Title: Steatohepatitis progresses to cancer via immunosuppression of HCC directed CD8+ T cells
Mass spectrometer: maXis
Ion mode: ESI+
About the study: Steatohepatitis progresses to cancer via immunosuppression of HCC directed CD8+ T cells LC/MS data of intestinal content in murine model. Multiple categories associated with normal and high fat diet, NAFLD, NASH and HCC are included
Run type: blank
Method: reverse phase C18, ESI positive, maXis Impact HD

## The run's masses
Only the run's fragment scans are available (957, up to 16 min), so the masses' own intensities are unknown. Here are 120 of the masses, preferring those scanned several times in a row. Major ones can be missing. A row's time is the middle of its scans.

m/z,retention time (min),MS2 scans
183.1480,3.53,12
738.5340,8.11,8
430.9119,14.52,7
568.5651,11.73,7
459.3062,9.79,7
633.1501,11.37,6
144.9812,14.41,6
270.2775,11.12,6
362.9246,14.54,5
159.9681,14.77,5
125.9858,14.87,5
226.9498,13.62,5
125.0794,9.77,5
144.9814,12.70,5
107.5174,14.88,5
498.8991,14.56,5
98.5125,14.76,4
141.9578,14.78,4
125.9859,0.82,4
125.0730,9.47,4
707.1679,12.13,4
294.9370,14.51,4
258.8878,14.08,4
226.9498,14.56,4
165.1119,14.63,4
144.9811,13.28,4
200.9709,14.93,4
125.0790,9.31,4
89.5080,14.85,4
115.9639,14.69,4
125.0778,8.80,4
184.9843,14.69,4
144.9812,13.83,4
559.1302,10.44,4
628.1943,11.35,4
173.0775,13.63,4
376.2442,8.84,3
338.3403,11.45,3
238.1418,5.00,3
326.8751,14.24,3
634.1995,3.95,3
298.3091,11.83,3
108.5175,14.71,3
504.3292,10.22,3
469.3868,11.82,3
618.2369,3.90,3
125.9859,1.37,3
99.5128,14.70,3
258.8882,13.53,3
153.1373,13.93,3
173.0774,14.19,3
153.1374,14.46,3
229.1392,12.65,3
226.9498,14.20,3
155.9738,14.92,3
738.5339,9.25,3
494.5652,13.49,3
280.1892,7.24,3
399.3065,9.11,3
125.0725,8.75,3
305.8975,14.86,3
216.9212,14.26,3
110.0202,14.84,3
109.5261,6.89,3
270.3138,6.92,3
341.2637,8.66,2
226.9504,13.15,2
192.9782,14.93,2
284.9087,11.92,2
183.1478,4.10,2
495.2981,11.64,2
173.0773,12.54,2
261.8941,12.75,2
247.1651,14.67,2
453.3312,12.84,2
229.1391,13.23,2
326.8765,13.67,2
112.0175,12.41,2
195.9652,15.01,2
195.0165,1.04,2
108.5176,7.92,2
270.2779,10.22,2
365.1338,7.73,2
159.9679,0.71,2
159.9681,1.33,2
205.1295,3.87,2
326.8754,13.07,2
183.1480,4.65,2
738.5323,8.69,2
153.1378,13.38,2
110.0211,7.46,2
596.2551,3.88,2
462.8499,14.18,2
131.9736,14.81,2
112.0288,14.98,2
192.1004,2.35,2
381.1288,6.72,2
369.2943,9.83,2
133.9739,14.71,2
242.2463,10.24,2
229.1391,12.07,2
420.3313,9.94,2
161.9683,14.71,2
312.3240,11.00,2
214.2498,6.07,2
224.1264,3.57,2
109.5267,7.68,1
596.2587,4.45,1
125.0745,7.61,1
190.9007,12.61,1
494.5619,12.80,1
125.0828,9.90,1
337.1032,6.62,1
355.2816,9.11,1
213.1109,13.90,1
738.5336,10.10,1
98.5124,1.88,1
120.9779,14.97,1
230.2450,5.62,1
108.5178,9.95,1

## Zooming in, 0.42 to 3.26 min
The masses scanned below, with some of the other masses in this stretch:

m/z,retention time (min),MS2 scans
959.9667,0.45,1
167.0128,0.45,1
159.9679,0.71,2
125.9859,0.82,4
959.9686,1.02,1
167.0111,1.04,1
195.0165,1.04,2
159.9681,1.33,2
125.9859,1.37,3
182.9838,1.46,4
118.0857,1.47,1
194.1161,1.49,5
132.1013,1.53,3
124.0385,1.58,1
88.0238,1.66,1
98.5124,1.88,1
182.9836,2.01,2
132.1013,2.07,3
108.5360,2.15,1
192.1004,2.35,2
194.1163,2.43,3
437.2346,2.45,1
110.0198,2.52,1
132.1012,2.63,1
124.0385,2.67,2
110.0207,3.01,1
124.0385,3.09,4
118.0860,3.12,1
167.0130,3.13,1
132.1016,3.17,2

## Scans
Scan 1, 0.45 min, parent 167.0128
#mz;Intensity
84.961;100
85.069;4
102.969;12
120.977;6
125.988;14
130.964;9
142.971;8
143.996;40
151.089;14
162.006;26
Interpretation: Likely inorganic or metal-containing ion. Confidence 0.80.

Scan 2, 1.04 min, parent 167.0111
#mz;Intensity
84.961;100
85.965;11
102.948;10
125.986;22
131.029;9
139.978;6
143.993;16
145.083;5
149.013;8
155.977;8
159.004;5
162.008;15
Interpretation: Likely inorganic or metal-containing ion. Confidence 0.80.

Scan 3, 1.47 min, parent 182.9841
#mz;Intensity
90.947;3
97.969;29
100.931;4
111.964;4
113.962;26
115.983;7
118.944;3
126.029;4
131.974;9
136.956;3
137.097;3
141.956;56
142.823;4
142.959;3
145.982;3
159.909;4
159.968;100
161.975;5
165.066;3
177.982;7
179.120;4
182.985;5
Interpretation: Likely inorganic or metal-containing ion. Confidence 0.80.

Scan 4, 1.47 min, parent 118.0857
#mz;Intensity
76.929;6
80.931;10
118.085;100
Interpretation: The ion is C5H12NO2+. A better scan would help confirm this.

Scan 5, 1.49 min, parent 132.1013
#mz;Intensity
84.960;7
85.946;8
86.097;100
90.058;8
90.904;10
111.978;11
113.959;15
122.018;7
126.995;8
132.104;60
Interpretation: Mass differences fit CH2O2 to 86.097. Small ions: 86.097 C5H12N+. Formula candidates: C6H14NO2+ 0.12. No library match.

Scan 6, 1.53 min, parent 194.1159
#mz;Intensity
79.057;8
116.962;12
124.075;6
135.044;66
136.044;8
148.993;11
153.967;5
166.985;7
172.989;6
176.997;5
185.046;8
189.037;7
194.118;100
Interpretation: The ion is C11H16NO2+. A better scan would help confirm this. Confidence 0.97.
Peak assignments: 124.075 C7H10NO+ (C4H6O lost) | 135.044 C8H7O2+ (C3H9N lost) | 194.118 precursor
Ranked candidates: 0.13 (4-carboxyphenyl)methyl-trimethylazanium, C[N+](C)(C)Cc1ccc(C(=O)O)cc1 as [M]+ | 0.03 2-phenyl-2-(trimethylazaniumyl)acetate, C[N+](C)(C)C(C(=O)[O-])c1ccccc1 as [M+H]+ | 0.03 C[N+](C)(C)CC(=O)c1ccc(O)cc1 as [M]+ (in silico) | 0.81 other

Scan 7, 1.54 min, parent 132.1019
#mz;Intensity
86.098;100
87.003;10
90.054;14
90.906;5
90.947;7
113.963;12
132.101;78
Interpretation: The ion is C6H14NO2+. A better scan would help confirm this.

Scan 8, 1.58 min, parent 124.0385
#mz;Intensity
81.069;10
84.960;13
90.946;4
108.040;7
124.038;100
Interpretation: The ion is C6H6NO2+. A better scan would help confirm this.

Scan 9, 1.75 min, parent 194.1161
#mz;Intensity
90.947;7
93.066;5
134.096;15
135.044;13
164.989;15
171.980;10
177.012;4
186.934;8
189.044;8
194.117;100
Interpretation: Tentative composition C11H16NO2+. A better scan would help confirm this.

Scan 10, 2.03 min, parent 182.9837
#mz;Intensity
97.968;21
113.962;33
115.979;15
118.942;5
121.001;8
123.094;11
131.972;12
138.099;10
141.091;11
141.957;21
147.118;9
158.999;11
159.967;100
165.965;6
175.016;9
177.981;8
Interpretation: Likely inorganic or metal-containing ion. Confidence 0.80.

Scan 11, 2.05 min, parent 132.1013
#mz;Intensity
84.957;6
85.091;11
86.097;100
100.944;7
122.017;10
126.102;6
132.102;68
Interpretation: [M+H]+ of C6H13NO2; a weak lead is Leucine, CC(C)CC(N)C(=O)O or something close to it. Confidence 0.56. Class: Carboxylic acids and derivatives. A better scan would help confirm this.
Peak assignments: 86.097 C5H12N+ (CH2O2 lost) | 132.102 precursor

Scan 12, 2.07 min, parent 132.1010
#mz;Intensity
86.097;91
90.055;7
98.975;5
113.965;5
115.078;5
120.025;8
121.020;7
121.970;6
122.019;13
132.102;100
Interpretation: [M+H]+ of C6H13NO2; a weak lead is Leucine, CC(C)CC(N)C(=O)O or something close to it. A better scan would help confirm this. Confidence 0.56.
Peak assignments: 86.097 C5H12N+ (CH2O2 lost) | 90.055 C3H8NO2+ (C3H6 lost) | 132.102 precursor

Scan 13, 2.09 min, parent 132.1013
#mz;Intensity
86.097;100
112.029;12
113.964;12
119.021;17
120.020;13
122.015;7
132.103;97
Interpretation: Likely formula C6H13NO2 ([M+H]+, ion C6H14NO2+). Confidence 0.81. Class: Carboxylic acids and derivatives. A better scan would help confirm this.
Peak assignments: 86.097 C5H12N+ (CH2O2 lost) | 132.103 precursor
Ranked candidates for C6H13NO2 [M+H]+: 0.25 Isoleucine, CCC(C)C(N)C(=O)O | 0.04 Leucine, CC(C)CC(N)C(=O)O | 0.71 other

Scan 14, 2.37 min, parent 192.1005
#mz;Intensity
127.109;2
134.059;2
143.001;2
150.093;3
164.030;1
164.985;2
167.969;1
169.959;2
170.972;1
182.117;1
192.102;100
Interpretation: Tentative composition C9H15NNaO2+. Another ion of the same compound would help confirm this.

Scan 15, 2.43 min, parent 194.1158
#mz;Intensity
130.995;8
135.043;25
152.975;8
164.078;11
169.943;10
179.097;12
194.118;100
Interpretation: Tentative composition C11H16NO2+. A better scan would help confirm this.

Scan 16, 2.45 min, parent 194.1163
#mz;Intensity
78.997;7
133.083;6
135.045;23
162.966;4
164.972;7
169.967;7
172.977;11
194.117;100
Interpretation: Tentative composition C11H16NO2+. A better scan would help confirm this.

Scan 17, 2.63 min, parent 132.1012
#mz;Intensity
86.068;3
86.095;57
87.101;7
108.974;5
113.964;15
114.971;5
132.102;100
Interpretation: [M+H]+ of C6H13NO2; a weak lead is Leucine, CC(C)CC(N)C(=O)O or something close to it. Confidence 0.57. Class: Carboxylic acids and derivatives. A better scan would help confirm this.
Peak assignments: 86.095 C5H12N+ (CH2O2 lost) | 132.102 precursor

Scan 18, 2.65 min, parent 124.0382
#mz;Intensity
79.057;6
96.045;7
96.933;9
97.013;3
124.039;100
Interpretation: Tentative composition C6H6NO2+.

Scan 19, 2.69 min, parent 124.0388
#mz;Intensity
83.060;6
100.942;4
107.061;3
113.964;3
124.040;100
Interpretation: Tentative composition C6H6NO2+.

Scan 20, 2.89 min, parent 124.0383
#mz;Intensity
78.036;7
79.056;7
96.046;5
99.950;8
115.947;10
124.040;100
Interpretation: Tentative composition C6H6NO2+. A better scan would help confirm this.

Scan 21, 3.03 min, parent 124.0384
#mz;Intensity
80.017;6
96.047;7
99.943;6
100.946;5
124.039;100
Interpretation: Tentative composition C6H6NO2+.

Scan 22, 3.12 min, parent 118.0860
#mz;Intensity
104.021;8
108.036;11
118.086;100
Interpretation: Tentative composition C5H12NO2+. A better scan would help confirm this.

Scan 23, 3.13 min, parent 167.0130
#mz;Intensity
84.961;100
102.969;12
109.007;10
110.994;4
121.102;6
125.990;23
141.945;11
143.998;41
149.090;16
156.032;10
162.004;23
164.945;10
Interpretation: Likely inorganic or metal-containing ion. Confidence 0.80.

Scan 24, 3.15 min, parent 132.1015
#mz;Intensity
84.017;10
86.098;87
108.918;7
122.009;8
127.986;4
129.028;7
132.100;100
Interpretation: Small ions: 86.098 C5H12N+. Formula candidates: C6H14NO2+ 0.42. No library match.

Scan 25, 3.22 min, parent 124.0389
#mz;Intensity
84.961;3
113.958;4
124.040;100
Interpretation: Tentative composition C6H6NO2+. A better scan would help confirm this.

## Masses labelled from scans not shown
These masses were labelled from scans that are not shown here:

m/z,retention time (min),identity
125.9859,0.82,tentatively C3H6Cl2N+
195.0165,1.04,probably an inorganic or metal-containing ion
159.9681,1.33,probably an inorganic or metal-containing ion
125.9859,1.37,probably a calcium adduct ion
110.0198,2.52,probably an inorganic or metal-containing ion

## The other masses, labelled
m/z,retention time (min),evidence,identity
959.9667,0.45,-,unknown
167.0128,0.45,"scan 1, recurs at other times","probably an inorganic or metal-containing ion (perhaps background, or a peak's tail)"
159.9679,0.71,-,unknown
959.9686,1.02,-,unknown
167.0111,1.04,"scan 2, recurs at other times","probably an inorganic or metal-containing ion (perhaps background, or a peak's tail)"
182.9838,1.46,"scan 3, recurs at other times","probably an inorganic or metal-containing ion (perhaps background, or a peak's tail)"
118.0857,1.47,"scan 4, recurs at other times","probably C5H12NO2+ (perhaps background, or a peak's tail)"
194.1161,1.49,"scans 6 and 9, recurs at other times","probably C11H16NO2+ (perhaps background, or a peak's tail)"
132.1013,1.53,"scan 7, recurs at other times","probably C6H14NO2+ (perhaps background, or a peak's tail)"
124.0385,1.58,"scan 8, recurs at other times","probably C6H6NO2+ (perhaps background, or a peak's tail)"
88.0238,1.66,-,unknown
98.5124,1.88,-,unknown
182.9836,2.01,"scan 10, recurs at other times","probably an inorganic or metal-containing ion (perhaps background, or a peak's tail)"
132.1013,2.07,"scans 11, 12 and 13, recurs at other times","tentatively Leucine or an isomer, C6H13NO2 [M+H]+ (perhaps background, or a peak's tail)"
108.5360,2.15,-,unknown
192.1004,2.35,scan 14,tentatively C9H15NNaO2+
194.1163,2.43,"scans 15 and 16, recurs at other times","tentatively C11H16NO2+ (perhaps background, or a peak's tail)"
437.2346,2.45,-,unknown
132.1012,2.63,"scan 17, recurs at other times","tentatively Leucine or an isomer, C6H13NO2 [M+H]+ (perhaps background, or a peak's tail)"
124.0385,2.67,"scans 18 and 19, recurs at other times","tentatively C6H6NO2+ (perhaps background, or a peak's tail)"
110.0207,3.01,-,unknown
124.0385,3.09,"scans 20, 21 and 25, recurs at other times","tentatively C6H6NO2+ (perhaps background, or a peak's tail)"
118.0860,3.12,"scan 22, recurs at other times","tentatively C5H12NO2+ (perhaps background, or a peak's tail)"
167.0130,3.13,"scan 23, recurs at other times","probably an inorganic or metal-containing ion (perhaps background, or a peak's tail)"
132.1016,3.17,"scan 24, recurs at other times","unknown (perhaps background, or a peak's tail)"